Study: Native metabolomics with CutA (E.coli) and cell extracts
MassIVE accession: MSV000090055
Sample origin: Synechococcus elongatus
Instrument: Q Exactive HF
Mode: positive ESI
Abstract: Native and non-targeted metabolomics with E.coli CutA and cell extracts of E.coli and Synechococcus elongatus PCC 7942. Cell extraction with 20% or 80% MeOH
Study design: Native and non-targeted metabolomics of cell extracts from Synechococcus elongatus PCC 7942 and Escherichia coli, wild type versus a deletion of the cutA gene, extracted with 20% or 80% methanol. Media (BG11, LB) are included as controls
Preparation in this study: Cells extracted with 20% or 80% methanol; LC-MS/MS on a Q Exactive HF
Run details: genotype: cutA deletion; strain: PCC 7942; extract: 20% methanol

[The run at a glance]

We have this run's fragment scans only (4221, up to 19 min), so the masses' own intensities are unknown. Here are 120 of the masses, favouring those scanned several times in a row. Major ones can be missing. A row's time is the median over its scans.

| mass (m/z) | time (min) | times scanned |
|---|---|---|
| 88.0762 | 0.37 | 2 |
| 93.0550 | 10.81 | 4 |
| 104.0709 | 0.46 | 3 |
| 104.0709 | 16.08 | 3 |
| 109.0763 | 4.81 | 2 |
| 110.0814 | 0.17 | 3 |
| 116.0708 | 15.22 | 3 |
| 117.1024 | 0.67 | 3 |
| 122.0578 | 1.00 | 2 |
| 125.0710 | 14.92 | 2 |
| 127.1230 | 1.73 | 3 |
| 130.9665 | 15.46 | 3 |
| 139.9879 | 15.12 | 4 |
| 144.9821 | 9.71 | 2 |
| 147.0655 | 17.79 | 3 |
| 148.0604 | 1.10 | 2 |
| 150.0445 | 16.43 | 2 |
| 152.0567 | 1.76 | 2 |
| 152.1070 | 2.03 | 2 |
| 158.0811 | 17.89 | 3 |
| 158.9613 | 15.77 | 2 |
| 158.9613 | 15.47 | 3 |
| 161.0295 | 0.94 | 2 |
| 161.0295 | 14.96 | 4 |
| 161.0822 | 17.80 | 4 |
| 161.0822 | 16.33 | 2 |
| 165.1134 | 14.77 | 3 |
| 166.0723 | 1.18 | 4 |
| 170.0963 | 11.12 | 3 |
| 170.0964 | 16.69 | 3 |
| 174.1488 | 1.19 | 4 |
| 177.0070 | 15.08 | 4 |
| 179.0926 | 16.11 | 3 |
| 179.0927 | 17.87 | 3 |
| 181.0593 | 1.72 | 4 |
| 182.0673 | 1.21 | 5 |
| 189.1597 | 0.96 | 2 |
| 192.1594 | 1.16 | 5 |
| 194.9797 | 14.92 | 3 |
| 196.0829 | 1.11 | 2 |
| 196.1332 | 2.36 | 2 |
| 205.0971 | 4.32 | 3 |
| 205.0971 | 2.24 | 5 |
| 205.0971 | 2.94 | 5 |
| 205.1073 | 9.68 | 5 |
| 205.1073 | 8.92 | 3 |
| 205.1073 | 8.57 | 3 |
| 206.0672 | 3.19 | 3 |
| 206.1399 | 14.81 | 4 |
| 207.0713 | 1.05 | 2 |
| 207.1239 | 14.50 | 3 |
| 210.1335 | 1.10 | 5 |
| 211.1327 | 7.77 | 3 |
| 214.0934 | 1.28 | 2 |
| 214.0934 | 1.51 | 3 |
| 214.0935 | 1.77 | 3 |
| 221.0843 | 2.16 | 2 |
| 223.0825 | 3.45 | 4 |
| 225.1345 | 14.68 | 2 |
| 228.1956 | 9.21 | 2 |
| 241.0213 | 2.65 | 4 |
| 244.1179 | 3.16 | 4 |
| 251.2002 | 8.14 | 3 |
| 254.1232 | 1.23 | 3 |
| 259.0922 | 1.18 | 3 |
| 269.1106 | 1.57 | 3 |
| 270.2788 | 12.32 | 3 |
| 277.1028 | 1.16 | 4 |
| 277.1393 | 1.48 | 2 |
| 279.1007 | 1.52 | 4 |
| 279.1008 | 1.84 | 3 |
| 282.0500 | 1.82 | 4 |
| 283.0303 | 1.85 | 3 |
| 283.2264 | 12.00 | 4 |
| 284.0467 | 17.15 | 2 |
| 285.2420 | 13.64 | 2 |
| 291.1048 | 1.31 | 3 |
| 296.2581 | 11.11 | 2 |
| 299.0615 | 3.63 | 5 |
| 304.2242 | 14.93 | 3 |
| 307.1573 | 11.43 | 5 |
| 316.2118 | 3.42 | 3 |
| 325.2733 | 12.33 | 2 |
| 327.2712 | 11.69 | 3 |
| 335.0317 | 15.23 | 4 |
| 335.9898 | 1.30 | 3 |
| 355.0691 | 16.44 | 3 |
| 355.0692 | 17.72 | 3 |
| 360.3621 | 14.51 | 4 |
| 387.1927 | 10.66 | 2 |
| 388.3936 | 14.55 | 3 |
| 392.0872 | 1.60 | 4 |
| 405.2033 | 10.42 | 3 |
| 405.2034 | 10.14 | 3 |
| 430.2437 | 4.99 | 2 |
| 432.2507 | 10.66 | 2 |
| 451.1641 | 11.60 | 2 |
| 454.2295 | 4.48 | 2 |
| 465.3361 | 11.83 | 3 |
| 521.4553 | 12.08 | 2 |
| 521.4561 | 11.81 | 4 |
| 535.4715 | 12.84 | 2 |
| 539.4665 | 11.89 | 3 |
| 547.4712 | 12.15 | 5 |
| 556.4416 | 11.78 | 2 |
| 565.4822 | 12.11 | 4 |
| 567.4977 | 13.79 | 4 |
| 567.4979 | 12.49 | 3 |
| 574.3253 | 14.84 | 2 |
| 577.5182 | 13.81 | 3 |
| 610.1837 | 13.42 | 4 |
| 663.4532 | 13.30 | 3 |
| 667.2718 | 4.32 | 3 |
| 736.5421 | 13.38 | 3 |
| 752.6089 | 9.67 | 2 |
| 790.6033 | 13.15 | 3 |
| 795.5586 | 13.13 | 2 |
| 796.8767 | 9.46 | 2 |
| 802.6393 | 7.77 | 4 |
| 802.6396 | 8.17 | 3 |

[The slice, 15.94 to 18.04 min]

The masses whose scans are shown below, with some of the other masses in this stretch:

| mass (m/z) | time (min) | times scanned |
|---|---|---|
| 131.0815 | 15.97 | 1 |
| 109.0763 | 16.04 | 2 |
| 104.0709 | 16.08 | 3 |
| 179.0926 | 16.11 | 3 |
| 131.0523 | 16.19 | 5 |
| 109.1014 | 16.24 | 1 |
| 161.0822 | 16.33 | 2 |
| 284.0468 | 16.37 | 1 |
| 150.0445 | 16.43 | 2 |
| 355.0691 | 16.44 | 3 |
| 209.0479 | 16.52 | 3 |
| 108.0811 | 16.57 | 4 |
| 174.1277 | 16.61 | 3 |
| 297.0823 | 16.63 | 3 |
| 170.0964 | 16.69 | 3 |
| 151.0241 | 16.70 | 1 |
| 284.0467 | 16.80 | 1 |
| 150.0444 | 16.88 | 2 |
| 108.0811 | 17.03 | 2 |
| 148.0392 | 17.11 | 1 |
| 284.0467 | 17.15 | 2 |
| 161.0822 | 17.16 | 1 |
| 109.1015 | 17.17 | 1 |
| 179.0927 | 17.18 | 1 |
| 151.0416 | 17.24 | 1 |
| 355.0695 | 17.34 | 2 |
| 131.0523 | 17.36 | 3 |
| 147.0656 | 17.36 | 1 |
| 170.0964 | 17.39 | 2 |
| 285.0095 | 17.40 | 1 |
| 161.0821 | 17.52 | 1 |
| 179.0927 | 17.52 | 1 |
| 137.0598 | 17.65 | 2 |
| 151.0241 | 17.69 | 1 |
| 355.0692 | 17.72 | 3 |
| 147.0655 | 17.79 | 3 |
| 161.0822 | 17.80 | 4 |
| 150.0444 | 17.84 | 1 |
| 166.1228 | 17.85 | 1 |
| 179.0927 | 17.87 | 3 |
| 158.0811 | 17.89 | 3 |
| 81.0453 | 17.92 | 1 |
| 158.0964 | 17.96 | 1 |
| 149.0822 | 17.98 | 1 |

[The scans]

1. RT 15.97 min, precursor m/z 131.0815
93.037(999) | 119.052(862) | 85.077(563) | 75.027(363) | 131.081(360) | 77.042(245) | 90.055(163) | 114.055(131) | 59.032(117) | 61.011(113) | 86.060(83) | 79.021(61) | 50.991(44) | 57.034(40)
Composition C5H11N2O2+; not identified further. This scan alone may not settle the call. Some main peaks are unassigned, so the spectrum may be mixed.

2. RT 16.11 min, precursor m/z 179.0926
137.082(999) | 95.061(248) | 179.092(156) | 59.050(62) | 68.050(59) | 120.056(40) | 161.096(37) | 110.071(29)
Composition C8H11N4O+; not identified further.
Peaks: 179.092 precursor; 137.082 C6H9N4+ (loss of C2H2O); 95.061 C5H7N2+ (loss of C3H4N2O); 68.050 C4H6N+; 59.050 C3H7O+

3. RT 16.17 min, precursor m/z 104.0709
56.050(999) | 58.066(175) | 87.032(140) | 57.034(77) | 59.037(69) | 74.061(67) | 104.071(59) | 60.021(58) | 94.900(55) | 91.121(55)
C4H10NO2+; most likely C4H9NO2 as [M+H]+. No structure assigned.
Peaks: 104.071 precursor; 74.061 C3H8NO+ (loss of CH2O); 58.066 C3H8N+ (loss of CH2O2); 57.034 C3H5O+ (loss of CH5NO); 56.050 C3H6N+ (loss of CH4O2)

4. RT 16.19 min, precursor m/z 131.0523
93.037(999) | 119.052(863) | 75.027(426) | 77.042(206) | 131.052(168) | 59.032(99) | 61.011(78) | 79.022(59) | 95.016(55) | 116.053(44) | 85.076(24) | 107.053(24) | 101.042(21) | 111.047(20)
Best ion formula, uncertain: C6H11OS+.
Peaks: 131.052 precursor; 93.037 C3H9OS+ (loss of C3H2); 79.022 C2H7OS+ (loss of C4H4); 77.042 C3H9S+ (loss of C3H2O); 75.027 C3H7S+ (loss of C3H4O); 61.011 C2H5S+ (loss of C4H6O)

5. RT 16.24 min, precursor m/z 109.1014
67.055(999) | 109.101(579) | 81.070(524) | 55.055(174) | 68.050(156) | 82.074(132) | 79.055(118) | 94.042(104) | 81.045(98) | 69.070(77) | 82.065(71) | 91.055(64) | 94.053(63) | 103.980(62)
Composition C8H13+; not identified further.
Peaks: 109.101 precursor; 81.070 C6H9+ (loss of C2H4); 79.055 C6H7+ (loss of C2H6); 69.070 C5H9+ (loss of C3H4); 67.055 C5H7+ (loss of C3H6); 55.055 C4H7+ (loss of C4H6)

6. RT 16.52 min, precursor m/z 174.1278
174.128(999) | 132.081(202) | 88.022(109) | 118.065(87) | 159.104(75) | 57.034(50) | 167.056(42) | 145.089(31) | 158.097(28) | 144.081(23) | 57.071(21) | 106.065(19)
[M+H]+ of C12H15N, probably 2,2,4-Trimethyl-1,2-dihydroquinoline, CC1=CC(C)(C)Nc2ccccc21.
Structure candidates for C12H15N [M+H]+, most likely first: 2,2,4-Trimethyl-1,2-dihydroquinoline, CC1=CC(C)(C)Nc2ccccc21 0.82; something else 0.18
Peaks: 174.128 precursor; 159.104 C11H13N+•; 158.097 C11H12N+ (loss of CH4); 145.089 C10H11N+•; 144.081 C10H10N+ (loss of C2H6); 132.081 C9H10N+ (loss of C3H6); 118.065 C8H8N+ (loss of C4H8); 106.065 C7H8N+ (loss of C5H8); 57.071 C4H9+

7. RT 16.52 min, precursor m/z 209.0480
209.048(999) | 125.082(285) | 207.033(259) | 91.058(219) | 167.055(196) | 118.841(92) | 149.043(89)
Likely siloxane background ion. This scan alone may not settle the call.

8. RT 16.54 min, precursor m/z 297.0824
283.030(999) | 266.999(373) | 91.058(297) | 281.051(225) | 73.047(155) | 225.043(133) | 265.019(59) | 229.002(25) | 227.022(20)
Probably not a sample metabolite as such: iron adduct ion, FeC10H25O4S+.

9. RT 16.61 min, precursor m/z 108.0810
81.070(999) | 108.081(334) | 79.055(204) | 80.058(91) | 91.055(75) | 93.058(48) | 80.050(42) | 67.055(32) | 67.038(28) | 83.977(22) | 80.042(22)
Composition C7H10N+; not identified further.
Peaks: 108.081 precursor; 91.055 C7H7+ (loss of NH3); 81.070 C6H9+ (loss of HCN); 80.050 C5H6N+ (loss of C2H4); 79.055 C6H7+ (loss of CH3N)

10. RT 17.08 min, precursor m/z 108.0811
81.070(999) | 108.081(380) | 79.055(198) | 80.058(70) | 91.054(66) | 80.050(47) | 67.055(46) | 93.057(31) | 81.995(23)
Composition C7H10N+; not identified further.
Peaks: 108.081 precursor; 91.054 C7H7+ (loss of NH3); 81.070 C6H9+ (loss of HCN); 80.050 C5H6N+ (loss of C2H4); 79.055 C6H7+ (loss of CH3N); 67.055 C5H7+ (loss of C2H3N)

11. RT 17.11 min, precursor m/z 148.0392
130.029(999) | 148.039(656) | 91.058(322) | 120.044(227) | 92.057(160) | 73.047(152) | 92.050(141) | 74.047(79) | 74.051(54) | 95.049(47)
Best ion formula, uncertain: C8H6NO2+. This spectrum alone may not be enough to confirm it.
Structure candidates for C8H5NO2 [M+H]+, most likely first: Phthalimide, O=C1N=C(O)c2ccccc21 0.29; Isatin, O=C1C(O)=Nc2ccccc21 0.04; something else 0.67
Peaks: 148.039 precursor; 120.044 C7H6NO+ (loss of CO); 92.050 C6H6N+ (loss of C2O2)

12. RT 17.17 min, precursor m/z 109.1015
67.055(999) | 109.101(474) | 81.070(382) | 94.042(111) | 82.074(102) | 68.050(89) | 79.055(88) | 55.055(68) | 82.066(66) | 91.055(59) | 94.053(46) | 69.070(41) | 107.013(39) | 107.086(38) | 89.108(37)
Composition C8H13+; not identified further.
Peaks: 109.101 precursor; 81.070 C6H9+ (loss of C2H4); 79.055 C6H7+ (loss of C2H6); 69.070 C5H9+ (loss of C3H4); 67.055 C5H7+ (loss of C3H6); 55.055 C4H7+ (loss of C4H6)

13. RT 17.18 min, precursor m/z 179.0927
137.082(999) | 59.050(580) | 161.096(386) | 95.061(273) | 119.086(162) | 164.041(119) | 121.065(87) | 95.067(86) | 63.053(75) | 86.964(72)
C8H11N4O+; most likely C8H10N4O as [M+H]+. No structure assigned. This scan alone may not settle the call.
Peaks: 137.082 C6H9N4+ (loss of C2H2O); 95.061 C5H7N2+ (loss of C3H4N2O); 59.050 C3H7O+

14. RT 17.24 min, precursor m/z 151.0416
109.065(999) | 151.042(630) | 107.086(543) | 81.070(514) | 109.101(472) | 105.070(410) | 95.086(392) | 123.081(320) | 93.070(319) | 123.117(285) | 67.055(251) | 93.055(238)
By mass alone: 93.055 C3H9O3+.

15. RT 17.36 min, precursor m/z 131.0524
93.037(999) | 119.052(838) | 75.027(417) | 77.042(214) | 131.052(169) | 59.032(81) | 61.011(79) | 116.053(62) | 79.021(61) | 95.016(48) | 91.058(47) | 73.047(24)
Best ion formula, uncertain: C6H11OS+.
Peaks: 131.052 precursor; 93.037 C3H9OS+ (loss of C3H2); 79.021 C2H7OS+ (loss of C4H4); 77.042 C3H9S+ (loss of C3H2O); 75.027 C3H7S+ (loss of C3H4O); 61.011 C2H5S+ (loss of C4H6O)

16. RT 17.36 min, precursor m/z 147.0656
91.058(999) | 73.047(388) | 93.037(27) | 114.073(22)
Composition C6H11O4+; not identified further. This ion alone may not settle the call. Some main peaks are unassigned, so the spectrum may be mixed.

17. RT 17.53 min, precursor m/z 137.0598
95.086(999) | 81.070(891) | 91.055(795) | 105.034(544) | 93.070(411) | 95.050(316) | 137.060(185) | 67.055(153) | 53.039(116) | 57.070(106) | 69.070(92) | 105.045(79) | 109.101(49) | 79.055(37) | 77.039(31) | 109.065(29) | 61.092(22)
C8H9O2+; most likely C8H8O2 as [M+H]+. No structure assigned.
Structure candidates for C8H8O2 [M+H]+, most likely first: Methyl benzoate, COC(=O)c1ccccc1 0.32; something else 0.68
Peaks: 137.060 precursor; 105.034 C7H5O+ (loss of CH4O); 95.050 C6H7O+ (loss of C2H2O); 93.070 C7H9+ (loss of CO2); 91.055 C7H7+ (loss of CH2O2); 81.070 C6H9+ (loss of C2O2); 67.055 C5H7+ (loss of C3H2O2); 53.039 C4H5+ (loss of C4H4O2)

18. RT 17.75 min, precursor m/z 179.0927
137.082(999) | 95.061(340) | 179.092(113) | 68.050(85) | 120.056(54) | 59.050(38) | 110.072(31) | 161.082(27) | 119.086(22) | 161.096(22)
Composition C8H11N4O+; not identified further.
Peaks: 179.092 precursor; 137.082 C6H9N4+ (loss of C2H2O); 120.056 C6H6N3+ (loss of C2H5NO); 95.061 C5H7N2+ (loss of C3H4N2O); 68.050 C4H6N+

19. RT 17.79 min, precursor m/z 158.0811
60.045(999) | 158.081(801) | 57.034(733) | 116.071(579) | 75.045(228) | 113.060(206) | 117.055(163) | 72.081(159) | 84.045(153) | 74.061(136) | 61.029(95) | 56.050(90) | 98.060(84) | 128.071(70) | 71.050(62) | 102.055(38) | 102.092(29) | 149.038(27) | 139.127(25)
C7H12NO3+; most likely C7H11NO3 as [M+H]+. No structure assigned.
Structure candidates for C7H11NO3 [M+H]+, most likely first: N,N-diacetylpropanamide, CCC(=O)N(C(C)=O)C(C)=O 0.49; something else 0.51
Peaks: 158.081 precursor; 128.071 C6H10NO2+ (loss of CH2O); 117.055 C5H9O3+ (loss of C2H3N); 116.071 C5H10NO2+ (loss of C2H2O); 113.060 C6H9O2+ (loss of CH3NO); 98.060 C5H8NO+ (loss of C2H4O2); 84.045 C4H6NO+ (loss of C3H6O2); 75.045 C3H7O2+ (loss of C4H5NO); 74.061 C3H8NO+ (loss of C4H4O2); 72.081 C4H10N+ (loss of C3H2O3); 71.050 C4H7O+ (loss of C3H5NO2); 61.029 C2H5O2+ (loss of C5H7NO); 60.045 C2H6NO+ (loss of C5H6O2); 57.034 C3H5O+; 56.050 C3H6N+

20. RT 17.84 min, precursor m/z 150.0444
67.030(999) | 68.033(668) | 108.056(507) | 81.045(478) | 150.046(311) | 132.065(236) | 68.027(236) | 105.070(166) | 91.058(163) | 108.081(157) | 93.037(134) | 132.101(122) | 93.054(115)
By mass alone: 81.045 C4H5N2+.

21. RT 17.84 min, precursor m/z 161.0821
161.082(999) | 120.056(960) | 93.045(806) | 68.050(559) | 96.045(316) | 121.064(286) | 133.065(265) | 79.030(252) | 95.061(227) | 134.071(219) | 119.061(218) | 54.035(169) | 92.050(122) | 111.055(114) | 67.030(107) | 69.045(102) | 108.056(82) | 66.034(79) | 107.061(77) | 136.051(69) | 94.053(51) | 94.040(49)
Composition C8H9N4+; not identified further.
Peaks: 161.082 precursor; 134.071 C7H8N3+ (loss of HCN); 121.064 C6H7N3+•; 120.056 C6H6N3+ (loss of C2H3N); 119.061 C7H7N2+ (loss of CH2N2); 108.056 C5H6N3+ (loss of C3H3N); 107.061 C6H7N2+ (loss of C2H2N2); 95.061 C5H7N2+ (loss of C3H2N2); 94.040 C4H4N3+ (loss of C4H5N); 93.045 C5H5N2+ (loss of C3H4N2); 92.050 C6H6N+ (loss of C2H3N3); 79.030 C4H3N2+ (loss of C4H6N2); 69.045 C3H5N2+ (loss of C5H4N2); 68.050 C4H6N+ (loss of C4H3N3); 67.030 C3H3N2+ (loss of C5H6N2); 66.034 C4H4N+ (loss of C4H5N3); 54.035 C3H4N+

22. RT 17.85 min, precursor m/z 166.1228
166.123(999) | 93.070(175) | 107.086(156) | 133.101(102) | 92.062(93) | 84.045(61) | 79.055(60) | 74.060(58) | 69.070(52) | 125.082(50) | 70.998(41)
Composition C10H16NO+; not identified further.
Peaks: 166.123 precursor; 107.086 C8H11+ (loss of C2H5NO); 93.070 C7H9+ (loss of C3H7NO); 92.062 C7H8+•; 84.045 C4H6NO+ (loss of C6H10); 79.055 C6H7+ (loss of C4H9NO); 74.060 C3H8NO+ (loss of C7H8); 69.070 C5H9+ (loss of C5H7NO)

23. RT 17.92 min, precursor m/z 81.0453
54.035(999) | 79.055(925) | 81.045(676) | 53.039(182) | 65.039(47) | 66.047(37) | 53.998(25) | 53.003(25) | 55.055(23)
Precursor loses HCN to 54.035.

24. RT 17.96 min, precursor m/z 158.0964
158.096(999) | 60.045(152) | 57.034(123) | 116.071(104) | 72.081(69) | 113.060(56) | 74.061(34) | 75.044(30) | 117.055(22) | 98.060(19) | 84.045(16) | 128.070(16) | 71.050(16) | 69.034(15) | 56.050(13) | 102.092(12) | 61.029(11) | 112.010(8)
Composition C11H12N+; not identified further. May be an in-source fragment.

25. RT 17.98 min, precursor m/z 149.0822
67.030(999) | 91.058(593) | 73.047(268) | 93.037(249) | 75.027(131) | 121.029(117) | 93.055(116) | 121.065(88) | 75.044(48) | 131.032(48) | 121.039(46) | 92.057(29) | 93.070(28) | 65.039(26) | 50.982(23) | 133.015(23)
Best ion formula, uncertain: C7H9N4+.

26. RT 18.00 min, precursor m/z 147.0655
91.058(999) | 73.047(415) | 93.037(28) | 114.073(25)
Best ion formula, uncertain: C6H11O4+. This ion alone may not settle the call. Some main peaks are unassigned, so the spectrum may be mixed.

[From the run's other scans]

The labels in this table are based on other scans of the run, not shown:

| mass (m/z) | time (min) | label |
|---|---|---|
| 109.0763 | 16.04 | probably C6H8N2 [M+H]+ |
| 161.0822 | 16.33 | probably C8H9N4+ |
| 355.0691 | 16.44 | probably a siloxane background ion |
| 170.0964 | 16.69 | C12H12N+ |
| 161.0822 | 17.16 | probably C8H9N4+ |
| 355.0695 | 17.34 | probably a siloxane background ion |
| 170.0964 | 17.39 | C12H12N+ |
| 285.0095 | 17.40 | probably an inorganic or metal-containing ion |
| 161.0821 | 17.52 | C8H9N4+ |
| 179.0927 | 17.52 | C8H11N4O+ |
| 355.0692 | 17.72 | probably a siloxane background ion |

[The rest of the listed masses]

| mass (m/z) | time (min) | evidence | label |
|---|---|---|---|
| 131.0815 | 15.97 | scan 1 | probably C5H11N2O2+ (the spectrum may be mixed) |
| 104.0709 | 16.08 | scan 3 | probably C4H9NO2 [M+H]+ |
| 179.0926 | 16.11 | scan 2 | C8H11N4O+ |
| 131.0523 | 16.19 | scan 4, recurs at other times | tentatively C6H11OS+ (perhaps background, or a peak's tail) |
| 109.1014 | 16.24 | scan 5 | C8H13+ |
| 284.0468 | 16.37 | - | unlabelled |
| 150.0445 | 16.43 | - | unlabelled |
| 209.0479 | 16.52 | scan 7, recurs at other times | probably a siloxane background ion (perhaps background, or a peak's tail) |
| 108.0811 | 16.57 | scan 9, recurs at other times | C7H10N+ (perhaps background, or a peak's tail) |
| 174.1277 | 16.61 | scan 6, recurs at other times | likely 2,2,4-Trimethyl-1,2-dihydroquinoline, C12H15N [M+H]+, usually a lab contaminant (perhaps background, or a peak's tail) |
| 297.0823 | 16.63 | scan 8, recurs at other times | probably an iron adduct ion (perhaps background, or a peak's tail) |
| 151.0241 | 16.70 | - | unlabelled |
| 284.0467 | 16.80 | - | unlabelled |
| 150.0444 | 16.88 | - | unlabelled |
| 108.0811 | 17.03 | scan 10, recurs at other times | C7H10N+ (perhaps background, or a peak's tail) |
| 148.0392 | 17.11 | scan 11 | tentatively C8H6NO2+ |
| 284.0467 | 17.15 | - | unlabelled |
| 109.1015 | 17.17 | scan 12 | C8H13+ |
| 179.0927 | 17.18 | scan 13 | probably C8H10N4O [M+H]+ |
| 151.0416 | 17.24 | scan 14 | unlabelled |
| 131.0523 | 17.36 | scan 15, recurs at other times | tentatively C6H11OS+ (perhaps background, or a peak's tail) |
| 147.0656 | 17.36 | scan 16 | probably C6H11O4+ (the spectrum may be mixed) |
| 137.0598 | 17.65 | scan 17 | probably C8H8O2 [M+H]+ |
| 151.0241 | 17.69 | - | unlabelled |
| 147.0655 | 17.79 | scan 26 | tentatively C6H11O4+ (the spectrum may be mixed) |
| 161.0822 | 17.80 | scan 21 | C8H9N4+ |
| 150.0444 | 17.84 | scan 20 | unlabelled |
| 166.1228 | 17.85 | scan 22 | C10H16NO+ |
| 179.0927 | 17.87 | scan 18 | C8H11N4O+ |
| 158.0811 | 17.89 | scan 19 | probably C7H11NO3 [M+H]+ |
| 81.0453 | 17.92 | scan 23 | unlabelled |
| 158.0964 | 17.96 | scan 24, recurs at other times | probably C11H12N+ (perhaps background, or a peak's tail) |
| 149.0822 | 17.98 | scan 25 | tentatively C7H9N4+ |